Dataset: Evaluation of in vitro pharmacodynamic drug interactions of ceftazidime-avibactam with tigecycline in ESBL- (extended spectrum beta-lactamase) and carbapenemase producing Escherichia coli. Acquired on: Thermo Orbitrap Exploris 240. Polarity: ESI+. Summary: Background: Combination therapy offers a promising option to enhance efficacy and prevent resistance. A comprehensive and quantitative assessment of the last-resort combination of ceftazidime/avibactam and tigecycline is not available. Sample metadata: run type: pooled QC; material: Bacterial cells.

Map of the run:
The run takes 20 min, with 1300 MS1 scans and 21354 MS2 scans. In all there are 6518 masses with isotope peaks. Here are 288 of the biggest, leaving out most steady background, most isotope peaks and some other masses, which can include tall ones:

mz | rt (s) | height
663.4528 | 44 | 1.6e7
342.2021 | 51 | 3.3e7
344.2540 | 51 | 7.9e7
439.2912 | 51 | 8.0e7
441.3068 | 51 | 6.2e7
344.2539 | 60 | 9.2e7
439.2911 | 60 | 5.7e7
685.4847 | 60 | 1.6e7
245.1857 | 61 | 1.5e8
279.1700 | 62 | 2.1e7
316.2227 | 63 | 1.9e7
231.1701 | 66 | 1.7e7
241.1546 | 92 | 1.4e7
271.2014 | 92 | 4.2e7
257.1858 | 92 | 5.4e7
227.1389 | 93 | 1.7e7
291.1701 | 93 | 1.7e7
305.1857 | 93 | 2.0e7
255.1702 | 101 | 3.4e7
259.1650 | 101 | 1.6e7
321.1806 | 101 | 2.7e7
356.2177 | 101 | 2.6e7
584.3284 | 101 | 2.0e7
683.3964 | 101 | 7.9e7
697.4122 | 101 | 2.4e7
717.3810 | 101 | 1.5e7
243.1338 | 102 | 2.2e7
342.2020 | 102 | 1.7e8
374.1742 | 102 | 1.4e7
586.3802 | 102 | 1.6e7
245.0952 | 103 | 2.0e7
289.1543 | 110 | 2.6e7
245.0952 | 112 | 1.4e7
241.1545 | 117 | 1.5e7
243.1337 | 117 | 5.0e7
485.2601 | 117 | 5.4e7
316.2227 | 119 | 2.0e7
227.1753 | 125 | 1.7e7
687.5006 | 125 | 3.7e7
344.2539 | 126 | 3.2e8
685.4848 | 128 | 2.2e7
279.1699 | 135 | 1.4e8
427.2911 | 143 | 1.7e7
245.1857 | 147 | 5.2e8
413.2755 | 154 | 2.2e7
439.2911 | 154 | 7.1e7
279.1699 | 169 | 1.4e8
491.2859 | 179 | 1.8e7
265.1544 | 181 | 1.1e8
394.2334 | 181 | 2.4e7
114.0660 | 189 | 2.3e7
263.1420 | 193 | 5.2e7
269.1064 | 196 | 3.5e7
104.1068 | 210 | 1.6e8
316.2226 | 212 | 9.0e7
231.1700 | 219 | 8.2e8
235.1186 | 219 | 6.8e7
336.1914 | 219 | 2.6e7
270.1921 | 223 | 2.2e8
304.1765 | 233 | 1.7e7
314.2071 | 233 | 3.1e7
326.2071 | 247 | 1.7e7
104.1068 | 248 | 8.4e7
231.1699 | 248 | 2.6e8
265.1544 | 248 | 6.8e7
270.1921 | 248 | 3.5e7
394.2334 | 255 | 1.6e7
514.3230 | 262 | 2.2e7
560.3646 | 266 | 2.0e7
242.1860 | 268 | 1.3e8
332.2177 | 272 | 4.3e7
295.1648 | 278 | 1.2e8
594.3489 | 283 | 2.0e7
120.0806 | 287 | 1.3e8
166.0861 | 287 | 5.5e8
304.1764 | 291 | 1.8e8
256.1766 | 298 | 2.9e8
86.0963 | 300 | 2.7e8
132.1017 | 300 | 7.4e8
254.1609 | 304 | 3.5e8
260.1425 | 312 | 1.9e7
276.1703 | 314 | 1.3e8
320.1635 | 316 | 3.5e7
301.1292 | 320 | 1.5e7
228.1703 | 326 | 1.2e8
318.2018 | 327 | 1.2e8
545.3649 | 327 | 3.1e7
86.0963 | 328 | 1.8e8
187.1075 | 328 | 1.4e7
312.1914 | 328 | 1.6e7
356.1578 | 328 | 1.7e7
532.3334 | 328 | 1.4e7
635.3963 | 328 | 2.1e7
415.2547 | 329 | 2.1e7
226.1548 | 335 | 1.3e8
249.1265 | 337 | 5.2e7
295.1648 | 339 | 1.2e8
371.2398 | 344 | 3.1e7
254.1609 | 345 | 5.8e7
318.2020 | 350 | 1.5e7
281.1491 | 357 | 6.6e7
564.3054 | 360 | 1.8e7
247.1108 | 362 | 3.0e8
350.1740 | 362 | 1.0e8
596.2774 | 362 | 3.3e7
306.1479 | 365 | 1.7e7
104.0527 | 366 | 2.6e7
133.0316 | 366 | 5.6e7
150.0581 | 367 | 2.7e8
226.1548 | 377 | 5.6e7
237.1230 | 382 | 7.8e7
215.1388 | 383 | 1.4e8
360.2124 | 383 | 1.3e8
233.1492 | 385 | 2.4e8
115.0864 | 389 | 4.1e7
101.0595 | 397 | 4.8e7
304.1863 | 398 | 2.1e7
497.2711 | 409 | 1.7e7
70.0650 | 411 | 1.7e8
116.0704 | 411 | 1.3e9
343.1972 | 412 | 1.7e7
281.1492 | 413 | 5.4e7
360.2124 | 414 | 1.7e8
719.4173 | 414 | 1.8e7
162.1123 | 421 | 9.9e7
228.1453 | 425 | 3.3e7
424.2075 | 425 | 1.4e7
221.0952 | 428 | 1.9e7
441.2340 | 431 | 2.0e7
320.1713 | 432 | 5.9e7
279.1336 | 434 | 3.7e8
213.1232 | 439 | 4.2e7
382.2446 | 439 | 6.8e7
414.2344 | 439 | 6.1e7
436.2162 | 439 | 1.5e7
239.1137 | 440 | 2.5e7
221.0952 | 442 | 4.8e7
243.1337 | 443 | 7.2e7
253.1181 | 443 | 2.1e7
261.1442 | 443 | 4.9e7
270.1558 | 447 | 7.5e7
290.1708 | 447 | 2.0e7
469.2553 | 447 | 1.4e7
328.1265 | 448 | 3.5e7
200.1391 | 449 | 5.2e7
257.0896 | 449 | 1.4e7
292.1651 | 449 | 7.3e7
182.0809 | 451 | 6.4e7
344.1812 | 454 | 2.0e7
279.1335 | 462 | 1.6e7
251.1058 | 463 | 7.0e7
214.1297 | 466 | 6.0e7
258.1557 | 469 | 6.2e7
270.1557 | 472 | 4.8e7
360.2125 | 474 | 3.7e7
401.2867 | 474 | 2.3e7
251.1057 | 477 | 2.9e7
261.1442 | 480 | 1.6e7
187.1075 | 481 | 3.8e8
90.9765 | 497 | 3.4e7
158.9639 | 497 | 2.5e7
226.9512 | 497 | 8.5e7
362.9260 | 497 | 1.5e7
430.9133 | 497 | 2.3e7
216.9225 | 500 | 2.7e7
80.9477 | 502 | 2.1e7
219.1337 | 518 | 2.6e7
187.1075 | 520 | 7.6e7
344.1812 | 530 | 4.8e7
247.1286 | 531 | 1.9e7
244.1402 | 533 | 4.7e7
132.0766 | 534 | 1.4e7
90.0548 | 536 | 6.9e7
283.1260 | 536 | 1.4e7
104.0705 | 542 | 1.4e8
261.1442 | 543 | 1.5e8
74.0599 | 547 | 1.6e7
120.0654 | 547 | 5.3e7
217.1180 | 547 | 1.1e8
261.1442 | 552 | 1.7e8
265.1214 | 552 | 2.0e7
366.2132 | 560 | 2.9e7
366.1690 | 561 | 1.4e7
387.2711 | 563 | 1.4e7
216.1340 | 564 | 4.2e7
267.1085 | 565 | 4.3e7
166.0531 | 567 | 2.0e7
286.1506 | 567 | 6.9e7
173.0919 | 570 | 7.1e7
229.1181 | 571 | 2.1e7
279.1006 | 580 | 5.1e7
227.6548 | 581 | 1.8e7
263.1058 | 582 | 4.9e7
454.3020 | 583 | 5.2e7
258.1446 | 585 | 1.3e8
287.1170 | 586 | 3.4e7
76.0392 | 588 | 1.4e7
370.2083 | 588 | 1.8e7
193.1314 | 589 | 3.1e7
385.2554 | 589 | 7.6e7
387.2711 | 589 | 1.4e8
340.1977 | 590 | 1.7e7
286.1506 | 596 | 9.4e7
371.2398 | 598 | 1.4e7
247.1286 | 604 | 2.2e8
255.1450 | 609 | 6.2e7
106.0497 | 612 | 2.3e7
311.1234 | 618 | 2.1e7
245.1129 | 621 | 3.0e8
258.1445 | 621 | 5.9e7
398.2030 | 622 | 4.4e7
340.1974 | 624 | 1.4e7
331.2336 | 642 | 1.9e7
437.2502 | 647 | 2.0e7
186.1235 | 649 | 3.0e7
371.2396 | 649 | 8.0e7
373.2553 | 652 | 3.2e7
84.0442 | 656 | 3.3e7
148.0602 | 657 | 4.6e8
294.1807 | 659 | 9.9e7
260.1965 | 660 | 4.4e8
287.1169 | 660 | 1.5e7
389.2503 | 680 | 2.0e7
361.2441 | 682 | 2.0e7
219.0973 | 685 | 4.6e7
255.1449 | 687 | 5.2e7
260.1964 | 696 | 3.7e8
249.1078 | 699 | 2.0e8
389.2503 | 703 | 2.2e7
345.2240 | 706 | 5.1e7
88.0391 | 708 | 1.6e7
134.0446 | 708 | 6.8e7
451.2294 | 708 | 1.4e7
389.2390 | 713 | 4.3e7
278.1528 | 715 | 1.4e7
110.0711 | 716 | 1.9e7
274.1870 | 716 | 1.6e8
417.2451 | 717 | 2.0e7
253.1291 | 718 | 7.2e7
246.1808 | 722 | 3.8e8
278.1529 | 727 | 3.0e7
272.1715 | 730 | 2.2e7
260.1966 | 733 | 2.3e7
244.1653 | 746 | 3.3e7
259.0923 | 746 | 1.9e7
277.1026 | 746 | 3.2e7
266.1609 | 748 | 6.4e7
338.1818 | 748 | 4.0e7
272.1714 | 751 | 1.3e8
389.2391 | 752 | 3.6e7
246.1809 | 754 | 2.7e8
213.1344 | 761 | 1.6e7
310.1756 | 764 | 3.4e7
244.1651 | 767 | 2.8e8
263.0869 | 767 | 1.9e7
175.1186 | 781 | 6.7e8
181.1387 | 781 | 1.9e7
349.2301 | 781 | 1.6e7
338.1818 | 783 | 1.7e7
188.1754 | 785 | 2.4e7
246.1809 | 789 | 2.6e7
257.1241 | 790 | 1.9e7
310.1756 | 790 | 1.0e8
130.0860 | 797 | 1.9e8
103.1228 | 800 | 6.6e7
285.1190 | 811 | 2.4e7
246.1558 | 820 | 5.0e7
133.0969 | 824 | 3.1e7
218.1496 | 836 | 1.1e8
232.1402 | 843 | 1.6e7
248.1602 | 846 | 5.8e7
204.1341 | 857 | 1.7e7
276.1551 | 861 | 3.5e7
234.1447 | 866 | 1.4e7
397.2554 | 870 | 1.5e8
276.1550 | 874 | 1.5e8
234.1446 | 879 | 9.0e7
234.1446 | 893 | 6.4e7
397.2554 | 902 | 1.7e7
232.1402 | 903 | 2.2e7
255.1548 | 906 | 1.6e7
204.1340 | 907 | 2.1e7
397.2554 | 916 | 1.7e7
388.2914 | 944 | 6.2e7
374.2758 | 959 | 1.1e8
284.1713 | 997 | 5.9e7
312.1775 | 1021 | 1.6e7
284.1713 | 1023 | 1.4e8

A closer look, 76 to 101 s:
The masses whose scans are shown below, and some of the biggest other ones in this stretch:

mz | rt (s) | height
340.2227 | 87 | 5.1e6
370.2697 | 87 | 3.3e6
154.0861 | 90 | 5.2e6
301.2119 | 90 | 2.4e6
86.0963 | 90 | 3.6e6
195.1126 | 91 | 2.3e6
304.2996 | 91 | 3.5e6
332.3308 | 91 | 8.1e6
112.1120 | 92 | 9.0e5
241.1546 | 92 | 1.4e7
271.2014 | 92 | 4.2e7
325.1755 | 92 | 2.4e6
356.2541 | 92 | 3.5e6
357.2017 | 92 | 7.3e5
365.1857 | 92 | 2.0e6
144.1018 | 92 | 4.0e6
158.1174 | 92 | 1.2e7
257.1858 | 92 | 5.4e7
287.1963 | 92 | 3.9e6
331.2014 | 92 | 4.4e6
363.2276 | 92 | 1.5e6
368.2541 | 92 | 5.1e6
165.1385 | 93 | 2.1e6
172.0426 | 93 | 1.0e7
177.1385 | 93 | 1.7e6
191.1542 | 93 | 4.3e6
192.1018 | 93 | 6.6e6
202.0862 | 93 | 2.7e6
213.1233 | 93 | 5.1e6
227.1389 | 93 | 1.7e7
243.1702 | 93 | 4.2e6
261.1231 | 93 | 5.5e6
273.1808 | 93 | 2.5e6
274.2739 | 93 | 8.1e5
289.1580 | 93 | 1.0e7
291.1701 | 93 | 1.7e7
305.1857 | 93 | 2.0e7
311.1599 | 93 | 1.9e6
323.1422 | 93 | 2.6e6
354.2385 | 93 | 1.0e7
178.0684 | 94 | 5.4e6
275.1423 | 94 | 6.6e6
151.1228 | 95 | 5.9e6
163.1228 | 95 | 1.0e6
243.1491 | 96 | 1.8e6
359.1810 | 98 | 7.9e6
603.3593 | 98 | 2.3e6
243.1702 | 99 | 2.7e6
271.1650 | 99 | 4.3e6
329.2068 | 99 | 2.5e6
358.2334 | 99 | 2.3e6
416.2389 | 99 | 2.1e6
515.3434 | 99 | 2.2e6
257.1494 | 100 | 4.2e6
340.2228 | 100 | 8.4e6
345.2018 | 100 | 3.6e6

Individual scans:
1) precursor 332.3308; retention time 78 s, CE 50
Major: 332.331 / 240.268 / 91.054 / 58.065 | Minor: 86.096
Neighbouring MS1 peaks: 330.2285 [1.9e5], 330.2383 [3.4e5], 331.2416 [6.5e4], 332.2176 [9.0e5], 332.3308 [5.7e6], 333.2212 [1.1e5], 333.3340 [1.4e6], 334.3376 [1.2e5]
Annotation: Ion formula C23H42N+; adduct and structure open.
Peaks:
58.065: C3H8N+
86.096: C5H12N+
91.054: C7H7+
240.268: C16H34N+ (C7H8 lost)
332.331: precursor

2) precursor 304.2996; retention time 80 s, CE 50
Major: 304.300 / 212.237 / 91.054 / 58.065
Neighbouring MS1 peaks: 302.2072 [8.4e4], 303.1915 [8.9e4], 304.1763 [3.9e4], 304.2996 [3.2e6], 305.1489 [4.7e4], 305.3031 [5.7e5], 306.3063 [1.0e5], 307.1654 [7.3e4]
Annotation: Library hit: Benzododecinium; C21H38N; [M]+; CCCCCCCCCCCC[N+](C)(C)Cc1ccccc1. Branching and double-bond position are not determined by this spectrum. Belongs to Benzenoids / Benzene and substituted derivatives.
Peaks:
58.065: C3H8N+
91.054: C7H7+
212.237: C14H30N+ (C7H8 lost)
304.300: precursor

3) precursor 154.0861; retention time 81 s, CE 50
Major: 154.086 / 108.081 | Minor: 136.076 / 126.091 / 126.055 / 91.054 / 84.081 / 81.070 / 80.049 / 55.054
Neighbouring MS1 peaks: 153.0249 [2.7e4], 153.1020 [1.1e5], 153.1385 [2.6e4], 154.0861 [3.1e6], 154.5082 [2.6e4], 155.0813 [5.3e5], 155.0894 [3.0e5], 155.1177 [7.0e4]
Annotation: Ion formula C8H12NO2+; adduct and structure open.
Peaks:
55.054: C4H7+ (C4H5NO2 lost)
80.049: C5H6N+ (C3H6O2 lost)
81.070: C6H9+ (C2H3NO2 lost)
84.081: C5H10N+ (C3H2O2 lost)
91.054: C7H7+ (CH5NO2 lost)
108.081: C7H10N+ (CH2O2 lost)
126.055: C6H8NO2+ (C2H4 lost)
126.091: C7H12NO+ (CO lost)
136.076: C8H10NO+ (H2O lost)
154.086: precursor
Candidates for C8H11NO2 [M+H]+, with the chance of each:
0.13 3-pyrrolidin-1-yl-2H-furan-5-one, O=C1C=C(N2CCCC2)CO1
0.87 other

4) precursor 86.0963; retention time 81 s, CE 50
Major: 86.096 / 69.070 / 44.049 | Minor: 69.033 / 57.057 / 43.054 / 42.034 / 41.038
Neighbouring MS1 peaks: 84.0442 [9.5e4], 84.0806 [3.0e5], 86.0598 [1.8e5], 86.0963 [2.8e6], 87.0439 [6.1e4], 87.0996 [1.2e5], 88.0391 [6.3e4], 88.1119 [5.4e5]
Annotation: Ion formula C5H12N+; adduct and structure open. May be an in-source fragment.
Peaks:
41.038: C3H5+ (C2H7N lost)
42.034: C2H4N+ (C3H8 lost)
43.054: C3H7+ (C2H5N lost)
44.049: C2H6N+ (C3H6 lost)
69.070: C5H9+ (NH3 lost)
86.096: precursor

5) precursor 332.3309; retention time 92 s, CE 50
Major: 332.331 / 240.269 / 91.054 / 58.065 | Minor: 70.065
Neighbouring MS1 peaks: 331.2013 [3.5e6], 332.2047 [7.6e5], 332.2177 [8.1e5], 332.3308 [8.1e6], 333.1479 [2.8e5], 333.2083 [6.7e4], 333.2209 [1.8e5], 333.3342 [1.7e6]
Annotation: Ion formula C23H42N+; adduct and structure open. Likely class: Benzene and substituted derivatives.
Peaks:
58.065: C3H8N+
70.065: C4H8N+
91.054: C7H7+
240.269: C16H34N+ (C7H8 lost)
332.331: precursor

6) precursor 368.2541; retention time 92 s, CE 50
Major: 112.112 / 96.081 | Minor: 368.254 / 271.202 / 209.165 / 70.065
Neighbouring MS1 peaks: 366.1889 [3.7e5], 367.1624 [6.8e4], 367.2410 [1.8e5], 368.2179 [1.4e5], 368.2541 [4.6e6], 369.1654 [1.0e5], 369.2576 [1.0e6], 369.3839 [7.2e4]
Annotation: Ion C19H34N3O4+, likely [M+H]+ of C19H33N3O4; structure open. Likely class: Carboxylic acids and derivatives.
Peaks:
70.065: C4H8N+
96.081: C6H10N+
112.112: C7H14N+
209.165: C12H21N2O+ (C7H13NO3 lost)
271.202: C14H27N2O3+ (C5H7NO lost)
368.254: precursor

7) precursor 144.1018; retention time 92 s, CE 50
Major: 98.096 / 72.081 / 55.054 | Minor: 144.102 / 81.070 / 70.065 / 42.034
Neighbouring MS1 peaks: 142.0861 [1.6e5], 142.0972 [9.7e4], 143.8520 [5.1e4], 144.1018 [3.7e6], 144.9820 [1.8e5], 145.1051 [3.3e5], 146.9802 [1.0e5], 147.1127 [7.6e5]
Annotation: Ion formula C7H14NO2+; adduct and structure open.
Peaks:
42.034: C2H4N+ (C5H10O2 lost)
55.054: C4H7+ (C3H7NO2 lost)
70.065: C4H8N+ (C3H6O2 lost)
72.081: C4H10N+ (C3H4O2 lost)
81.070: C6H9+ (CH5NO2 lost)
98.096: C6H12N+ (CH2O2 lost)
144.102: precursor

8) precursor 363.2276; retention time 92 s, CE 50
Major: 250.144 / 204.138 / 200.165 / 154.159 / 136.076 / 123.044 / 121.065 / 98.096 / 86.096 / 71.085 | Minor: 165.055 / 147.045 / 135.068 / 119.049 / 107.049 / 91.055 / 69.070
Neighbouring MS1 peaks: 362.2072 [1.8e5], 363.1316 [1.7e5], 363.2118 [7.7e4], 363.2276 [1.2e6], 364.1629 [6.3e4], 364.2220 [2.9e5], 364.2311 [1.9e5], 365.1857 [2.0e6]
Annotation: Ion C20H31N2O4+, likely [M+H]+ of C20H30N2O4; structure open. Likely class: Carboxylic acids and derivatives.
Peaks:
69.070: C5H9+
71.085: C5H11+
86.096: C5H12N+
91.055: C7H7+
98.096: C6H12N+
107.049: C7H7O+
119.049: C8H7O+
121.065: C8H9O+
123.044: C7H7O2+
135.068: C8H9NO+•
136.076: C8H10NO+
147.045: C9H7O2+
154.159: C10H20N+
165.055: C9H9O3+ (C11H22N2O lost)
200.165: C11H22NO2+ (C9H9NO2 lost)
204.138: C13H18NO+ (C7H13NO3 lost)
250.144: C14H20NO3+ (C6H11NO lost)
Candidates for C20H30N2O4 [M+H]+, with the chance of each:
0.09 CC(C)CC1NC(CC(C)C)N(C(Cc2ccc(O)cc2)C(=O)O)C1=O (in silico)
0.03 CCC(C)C1NC(CC(C)C)N(C(Cc2ccc(O)cc2)C(=O)O)C1=O (in silico)
0.88 other

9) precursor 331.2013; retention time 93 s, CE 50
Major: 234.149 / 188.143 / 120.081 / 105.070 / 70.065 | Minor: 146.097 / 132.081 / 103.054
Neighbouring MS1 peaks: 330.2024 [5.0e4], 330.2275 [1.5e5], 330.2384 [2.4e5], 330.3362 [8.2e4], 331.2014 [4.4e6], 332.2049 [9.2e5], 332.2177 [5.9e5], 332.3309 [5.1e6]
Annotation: Ion formula C19H27N2O3+; adduct and structure open. Likely class: Carboxylic acids and derivatives.
Peaks:
70.065: C4H8N+
103.054: C8H7+
105.070: C8H9+
120.081: C8H10N+
132.081: C9H10N+ (C10H17NO3 lost)
146.097: C10H12N+ (C9H15NO3 lost)
188.143: C13H18N+ (C6H9NO3 lost)
234.149: C14H20NO2+ (C5H7NO lost)

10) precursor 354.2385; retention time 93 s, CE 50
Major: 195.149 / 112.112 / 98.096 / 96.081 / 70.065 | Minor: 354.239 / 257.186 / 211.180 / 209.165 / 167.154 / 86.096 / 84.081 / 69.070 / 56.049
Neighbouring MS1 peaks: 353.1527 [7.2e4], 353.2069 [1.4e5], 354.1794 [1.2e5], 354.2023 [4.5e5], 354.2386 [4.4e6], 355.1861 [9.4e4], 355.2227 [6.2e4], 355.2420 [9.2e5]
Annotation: Ion C18H32N3O4+, likely [M+H]+ of C18H31N3O4; structure open.
Peaks:
56.049: C3H6N+
69.070: C5H9+
70.065: C4H8N+
84.081: C5H10N+
86.096: C5H12N+
96.081: C6H10N+
98.096: C6H12N+
112.112: C7H14N+
167.154: C10H19N2+ (C8H13NO4 lost)
195.149: C11H19N2O+ (C7H13NO3 lost)
209.165: C12H21N2O+ (C6H11NO3 lost)
211.180: C12H23N2O+ (C6H9NO3 lost)
257.186: C13H25N2O3+ (C5H7NO lost)
354.239: precursor

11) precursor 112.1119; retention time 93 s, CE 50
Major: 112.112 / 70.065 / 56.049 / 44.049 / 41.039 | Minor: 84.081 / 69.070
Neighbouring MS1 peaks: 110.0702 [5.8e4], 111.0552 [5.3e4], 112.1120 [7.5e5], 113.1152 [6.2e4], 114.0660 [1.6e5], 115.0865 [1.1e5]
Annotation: Comes out with scan 6, whose fragments include this mass, so it may be a piece formed before the scan. Without that clue: Ion formula C7H14N+; adduct and structure open.
Peaks:
41.039: C3H5+ (C4H9N lost)
44.049: C2H6N+ (C5H8 lost)
56.049: C3H6N+ (C4H8 lost)
69.070: C5H9+ (C2H5N lost)
70.065: C4H8N+ (C3H6 lost)
84.081: C5H10N+ (C2H4 lost)
112.112: precursor

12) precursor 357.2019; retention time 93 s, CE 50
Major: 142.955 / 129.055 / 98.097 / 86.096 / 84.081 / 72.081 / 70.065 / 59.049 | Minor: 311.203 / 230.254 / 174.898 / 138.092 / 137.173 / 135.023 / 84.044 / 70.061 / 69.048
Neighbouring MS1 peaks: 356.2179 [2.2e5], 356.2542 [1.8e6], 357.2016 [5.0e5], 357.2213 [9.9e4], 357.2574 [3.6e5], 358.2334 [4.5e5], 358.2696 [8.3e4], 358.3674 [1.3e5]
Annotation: Ion C17H29N2O6+, likely [M+H]+ of C17H28N2O6; structure open. This scan alone may not settle the call. The spectrum may be mixed.
Peaks:
59.049: C3H7O+
70.065: C4H8N+
72.081: C4H10N+
84.044: C4H6NO+
84.081: C5H10N+
86.096: C5H12N+
98.097: C6H12N+
129.055: C6H9O3+

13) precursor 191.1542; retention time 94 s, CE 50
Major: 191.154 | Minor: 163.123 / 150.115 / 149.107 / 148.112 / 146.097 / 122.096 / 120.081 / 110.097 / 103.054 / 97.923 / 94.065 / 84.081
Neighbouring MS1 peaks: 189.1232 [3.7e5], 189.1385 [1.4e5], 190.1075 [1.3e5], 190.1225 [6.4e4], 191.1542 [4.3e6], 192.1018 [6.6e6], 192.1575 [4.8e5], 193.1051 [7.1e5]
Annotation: Ion formula C12H19N2+; adduct and structure open.
Peaks:
84.081: C5H10N+ (C7H9N lost)
94.065: C6H8N+ (C6H11N lost)
103.054: C8H7+ (C4H12N2 lost)
110.097: C7H12N+ (C5H7N lost)
120.081: C8H10N+ (C4H9N lost)
122.096: C8H12N+ (C4H7N lost)
146.097: C10H12N+ (C2H7N lost)
148.112: C10H14N+ (C2H5N lost)
149.107: C9H13N2+ (C3H6 lost)
150.115: C9H14N2+•
163.123: C10H15N2+ (C2H4 lost)
191.154: precursor

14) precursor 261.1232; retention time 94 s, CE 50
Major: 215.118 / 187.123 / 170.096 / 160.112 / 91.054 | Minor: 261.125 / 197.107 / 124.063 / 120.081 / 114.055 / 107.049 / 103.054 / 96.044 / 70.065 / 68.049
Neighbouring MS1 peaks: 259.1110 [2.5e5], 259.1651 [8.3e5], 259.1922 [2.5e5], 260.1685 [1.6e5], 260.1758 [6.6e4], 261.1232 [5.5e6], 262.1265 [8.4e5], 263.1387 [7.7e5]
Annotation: Ion formula C14H17N2O3+; adduct and structure open. Likely class: Carboxylic acids and derivatives.
Peaks:
68.049: C4H6N+ (C10H11NO3 lost)
70.065: C4H8N+ (C10H9NO3 lost)
91.054: C7H7+ (C7H10N2O3 lost)
96.044: C5H6NO+ (C9H11NO2 lost)
103.054: C8H7+ (C6H10N2O3 lost)
107.049: C7H7O+ (C7H10N2O2 lost)
114.055: C5H8NO2+ (C9H9NO lost)
120.081: C8H10N+ (C6H7NO3 lost)
160.112: C11H14N+ (C3H3NO3 lost)
170.096: C12H12N+ (C2H5NO3 lost)
187.123: C12H15N2+ (C2H2O3 lost)
197.107: C13H13N2+ (CH2O2 + H2O lost)
215.118: C13H15N2O+ (CH2O2 lost)
261.125: precursor
Candidates for C14H16N2O3 [M+H]+, with the chance of each:
0.14 cyclo(-L-Phe-D-6-Hyp), O=C1C(Cc2ccccc2)N=C(O)C2(O)CCCN12
0.06 cyclo(Phe-4-Hyp), O=C1C(Cc2ccccc2)N=C(O)C2CC(O)CN12
0.06 3S-hydroxylcyclo(S-Pro-S-Phe), O=C1NC(Cc2ccccc2)C(=O)N2C(O)CCC12
0.74 other

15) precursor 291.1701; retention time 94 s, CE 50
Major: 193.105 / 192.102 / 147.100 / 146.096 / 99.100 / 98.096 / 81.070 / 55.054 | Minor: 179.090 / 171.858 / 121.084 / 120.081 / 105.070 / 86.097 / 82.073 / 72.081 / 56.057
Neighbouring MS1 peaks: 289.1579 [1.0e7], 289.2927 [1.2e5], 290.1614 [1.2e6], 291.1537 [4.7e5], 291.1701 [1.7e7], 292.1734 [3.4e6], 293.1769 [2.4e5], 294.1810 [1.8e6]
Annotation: Ion C16H23N2O3+, likely [M+H]+ of C16H22N2O3; structure open. Likely class: Carboxylic acids and derivatives.
Peaks:
55.054: C4H7+
72.081: C4H10N+
81.070: C6H9+
86.097: C5H12N+
98.096: C6H12N+ (C10H11NO3 lost)
105.070: C8H9+ (C8H14N2O3 lost)
120.081: C8H10N+ (C8H13NO3 lost)
146.096: C10H12N+ (C6H11NO3 lost)
192.102: C11H14NO2+ (C5H9NO lost)

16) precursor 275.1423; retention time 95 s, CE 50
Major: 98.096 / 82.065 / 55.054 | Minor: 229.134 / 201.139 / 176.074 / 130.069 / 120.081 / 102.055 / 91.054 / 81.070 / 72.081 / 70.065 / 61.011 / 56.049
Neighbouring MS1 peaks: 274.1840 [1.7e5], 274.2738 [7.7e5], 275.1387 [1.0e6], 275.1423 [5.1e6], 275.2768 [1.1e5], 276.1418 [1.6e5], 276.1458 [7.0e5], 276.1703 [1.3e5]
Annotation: Ion C12H23N2O3S+, likely [M+H]+ of C12H22N2O3S; structure open. Likely class: Carboxylic acids and derivatives.
Peaks:
55.054: C4H7+
56.049: C3H6N+
61.011: C2H5S+
70.065: C4H8N+
72.081: C4H10N+
81.070: C6H9+ (C6H14N2O3S lost)
82.065: C5H8N+ (C7H15NO3S lost)
91.054: C7H7+
98.096: C6H12N+ (C6H11NO3S lost)
102.055: C4H8NO2+ (C8H15NOS lost)
120.081: C8H10N+
130.069: C6H12NS+ (C6H11NO3 lost)
176.074: C7H14NO2S+ (C5H9NO lost)

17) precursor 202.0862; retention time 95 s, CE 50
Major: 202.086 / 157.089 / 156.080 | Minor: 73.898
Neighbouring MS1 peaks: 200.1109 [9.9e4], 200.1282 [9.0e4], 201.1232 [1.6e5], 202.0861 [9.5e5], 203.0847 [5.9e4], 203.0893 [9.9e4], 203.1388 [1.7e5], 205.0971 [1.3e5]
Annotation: Ion C12H12NO2+, likely [M+H]+ of C12H11NO2; structure open.
Peaks:
156.080: C11H10N+ (CH2O2 lost)
157.089: C11H11N+•
202.086: precursor
Candidates for C12H11NO2 [M+H]+, with the chance of each:
0.15 2-quinolin-6-ylpropanoic acid, CC(C(=O)O)c1ccc2ncccc2c1
0.85 other

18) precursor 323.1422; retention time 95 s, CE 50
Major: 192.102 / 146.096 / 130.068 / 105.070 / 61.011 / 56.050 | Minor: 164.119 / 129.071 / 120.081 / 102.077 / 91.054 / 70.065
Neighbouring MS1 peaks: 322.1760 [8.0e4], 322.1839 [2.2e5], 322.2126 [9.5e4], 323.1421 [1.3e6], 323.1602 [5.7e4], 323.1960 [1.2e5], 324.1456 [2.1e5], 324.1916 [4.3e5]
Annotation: Ion C16H23N2O3S+, likely [M+H]+ of C16H22N2O3S; structure open. Likely class: Carboxylic acids and derivatives.
Peaks:
56.050: C3H6N+
61.011: C2H5S+
70.065: C4H8N+
91.054: C7H7+
105.070: C8H9+
120.081: C8H10N+
129.071: C10H9+ (C6H14N2O3S lost)
130.068: C6H12NS+ (C10H11NO3 lost)
146.096: C10H12N+ (C6H11NO3S lost)
164.119: C11H16O+•
192.102: C11H14NO2+ (C5H9NOS lost)

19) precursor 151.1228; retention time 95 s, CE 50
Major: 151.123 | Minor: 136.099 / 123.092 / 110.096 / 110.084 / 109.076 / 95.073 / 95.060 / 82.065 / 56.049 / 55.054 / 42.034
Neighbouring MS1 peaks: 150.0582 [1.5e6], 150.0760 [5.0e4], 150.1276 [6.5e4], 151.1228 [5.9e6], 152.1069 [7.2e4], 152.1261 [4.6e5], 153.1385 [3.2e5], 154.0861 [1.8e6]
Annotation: Ion formula C9H15N2+; adduct and structure open.
Peaks:
42.034: C2H4N+ (C7H11N lost)
55.054: C4H7+ (C5H8N2 lost)
56.049: C3H6N+ (C6H9N lost)
82.065: C5H8N+ (C4H7N lost)
95.060: C5H7N2+ (C4H8 lost)
109.076: C6H9N2+ (C3H6 lost)
110.096: C7H12N+ (C2H3N lost)
123.092: C7H11N2+ (C2H4 lost)
136.099: C8H12N2+•
151.123: precursor

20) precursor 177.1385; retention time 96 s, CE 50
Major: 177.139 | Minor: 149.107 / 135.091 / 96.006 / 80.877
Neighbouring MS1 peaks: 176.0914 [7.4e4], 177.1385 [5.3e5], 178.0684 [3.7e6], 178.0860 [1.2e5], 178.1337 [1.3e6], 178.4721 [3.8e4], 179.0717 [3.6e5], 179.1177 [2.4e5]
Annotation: Ion C11H17N2+, likely [M+H]+ of C11H16N2; structure open.
Peaks:
135.091: C8H11N2+ (C3H6 lost)
149.107: C9H13N2+ (C2H4 lost)
177.139: precursor
Candidates, with the chance of each:
0.15 3-methyl-4-pyrrolidin-1-ylaniline, Cc1cc(N)ccc1N1CCCC1 as [M+H]+
0.05 1-aza-7-azoniatricyclo[7.4.0.02,7]trideca-2(7),8-diene, c1c2n(c3[n+]1CCCC3)CCCC2 as [M]+
0.04 2,6-dimethyl-1,2,3,4-tetrahydroquinolin-7-amine, Cc1cc2c(cc1N)NC(C)CC2 as [M+H]+
0.76 other

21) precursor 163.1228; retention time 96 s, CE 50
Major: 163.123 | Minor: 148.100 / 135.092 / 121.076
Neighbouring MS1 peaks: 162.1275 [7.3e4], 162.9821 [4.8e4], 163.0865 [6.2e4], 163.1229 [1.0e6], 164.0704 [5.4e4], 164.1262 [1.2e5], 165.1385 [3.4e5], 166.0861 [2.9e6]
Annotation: Ion formula C10H15N2+; adduct and structure open.
Peaks:
121.076: C7H9N2+ (C3H6 lost)
135.092: C8H11N2+ (C2H4 lost)
148.100: C9H12N2+•
163.123: precursor

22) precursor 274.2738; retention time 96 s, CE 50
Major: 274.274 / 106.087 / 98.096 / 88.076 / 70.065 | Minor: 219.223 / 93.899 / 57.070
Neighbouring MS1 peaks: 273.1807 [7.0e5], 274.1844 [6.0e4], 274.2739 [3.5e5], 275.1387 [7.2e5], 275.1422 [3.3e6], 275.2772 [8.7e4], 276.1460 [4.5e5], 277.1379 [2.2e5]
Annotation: Ion C16H36NO2+, likely [M+H]+ of C16H35NO2; structure open.
Peaks:
57.070: C4H9+
70.065: C4H8N+
88.076: C4H10NO+ (C12H26O lost)
98.096: C6H12N+
106.087: C4H12NO2+ (C12H24 lost)
274.274: precursor

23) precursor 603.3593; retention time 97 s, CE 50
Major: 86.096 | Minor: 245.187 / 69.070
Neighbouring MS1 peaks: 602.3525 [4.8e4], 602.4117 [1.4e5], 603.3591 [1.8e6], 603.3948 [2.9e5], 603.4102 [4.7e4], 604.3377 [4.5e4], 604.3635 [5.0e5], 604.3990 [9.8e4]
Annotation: Fragments with one fitting formula: 86.096 C5H12N+, 69.070 C5H9+. Formula: undetermined. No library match.

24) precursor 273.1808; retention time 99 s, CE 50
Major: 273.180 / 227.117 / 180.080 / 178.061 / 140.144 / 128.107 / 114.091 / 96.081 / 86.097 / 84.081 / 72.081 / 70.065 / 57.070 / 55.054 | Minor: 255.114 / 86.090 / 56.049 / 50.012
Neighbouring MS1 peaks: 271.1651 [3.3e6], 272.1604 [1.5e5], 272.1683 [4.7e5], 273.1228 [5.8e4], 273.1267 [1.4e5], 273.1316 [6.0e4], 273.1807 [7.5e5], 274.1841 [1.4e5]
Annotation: Ion C13H25N2O4+, likely [M+H]+ of C13H24N2O4; structure open. Likely class: Carboxylic acids and derivatives.
Peaks:
55.054: C4H7+
56.049: C3H6N+
57.070: C4H9+
70.065: C4H8N+
72.081: C4H10N+
84.081: C5H10N+ (C8H15NO4 lost)
86.097: C5H12N+ (C8H13NO4 lost)
96.081: C6H10N+ (C7H15NO4 lost)
114.091: C6H12NO+ (C7H13NO3 lost)
128.107: C7H14NO+ (C6H11NO3 lost)
140.144: C9H18N+ (C4H7NO4 lost)
273.180: precursor

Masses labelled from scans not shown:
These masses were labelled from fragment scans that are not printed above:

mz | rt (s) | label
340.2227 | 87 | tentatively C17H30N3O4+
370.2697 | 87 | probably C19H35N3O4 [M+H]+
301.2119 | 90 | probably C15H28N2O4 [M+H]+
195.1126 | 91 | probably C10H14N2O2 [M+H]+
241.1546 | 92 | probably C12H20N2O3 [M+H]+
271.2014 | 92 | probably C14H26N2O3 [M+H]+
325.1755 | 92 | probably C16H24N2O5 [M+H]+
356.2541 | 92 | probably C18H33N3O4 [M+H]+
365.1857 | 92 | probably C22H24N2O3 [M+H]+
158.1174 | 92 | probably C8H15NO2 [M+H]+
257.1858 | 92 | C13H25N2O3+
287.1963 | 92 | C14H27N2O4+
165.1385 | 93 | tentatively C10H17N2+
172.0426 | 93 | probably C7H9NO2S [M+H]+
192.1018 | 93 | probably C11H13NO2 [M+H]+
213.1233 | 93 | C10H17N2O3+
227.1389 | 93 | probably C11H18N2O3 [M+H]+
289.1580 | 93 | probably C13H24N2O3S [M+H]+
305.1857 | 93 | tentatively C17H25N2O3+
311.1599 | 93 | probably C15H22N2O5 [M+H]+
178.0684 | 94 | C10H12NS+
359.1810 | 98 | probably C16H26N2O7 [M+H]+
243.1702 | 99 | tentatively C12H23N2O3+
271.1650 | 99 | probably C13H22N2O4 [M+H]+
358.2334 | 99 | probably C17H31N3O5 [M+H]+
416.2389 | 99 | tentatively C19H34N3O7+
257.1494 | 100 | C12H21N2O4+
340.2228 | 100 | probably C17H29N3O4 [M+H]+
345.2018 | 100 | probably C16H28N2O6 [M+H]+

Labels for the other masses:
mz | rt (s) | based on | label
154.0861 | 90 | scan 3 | C8H12NO2+
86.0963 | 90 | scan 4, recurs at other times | C5H12N+ (perhaps background, or a peak's tail)
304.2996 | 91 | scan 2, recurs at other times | putatively Benzododecinium or an isomer, C21H38N [M]+, usually a lab contaminant (perhaps background, or a peak's tail)
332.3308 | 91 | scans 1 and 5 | C23H42N+
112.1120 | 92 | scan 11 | C7H14N+
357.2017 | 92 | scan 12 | probably C17H28N2O6 [M+H]+ (the spectrum may be mixed)
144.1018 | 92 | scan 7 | C7H14NO2+
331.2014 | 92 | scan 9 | C19H27N2O3+
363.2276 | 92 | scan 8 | probably C20H30N2O4 [M+H]+
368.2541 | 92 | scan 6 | probably C19H33N3O4 [M+H]+
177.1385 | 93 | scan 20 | probably C11H16N2 [M+H]+
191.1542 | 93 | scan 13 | C12H19N2+
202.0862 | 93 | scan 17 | probably C12H11NO2 [M+H]+
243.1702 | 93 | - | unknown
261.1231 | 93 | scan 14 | C14H17N2O3+
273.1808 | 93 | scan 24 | probably C13H24N2O4 [M+H]+
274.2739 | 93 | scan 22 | probably C16H35NO2 [M+H]+
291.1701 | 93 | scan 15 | probably C16H22N2O3 [M+H]+
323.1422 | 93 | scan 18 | probably C16H22N2O3S [M+H]+
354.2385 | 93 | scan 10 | probably C18H31N3O4 [M+H]+
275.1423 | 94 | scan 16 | probably C12H22N2O3S [M+H]+
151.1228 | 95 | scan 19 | C9H15N2+
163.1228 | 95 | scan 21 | C10H15N2+
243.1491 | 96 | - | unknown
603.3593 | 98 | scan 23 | unknown
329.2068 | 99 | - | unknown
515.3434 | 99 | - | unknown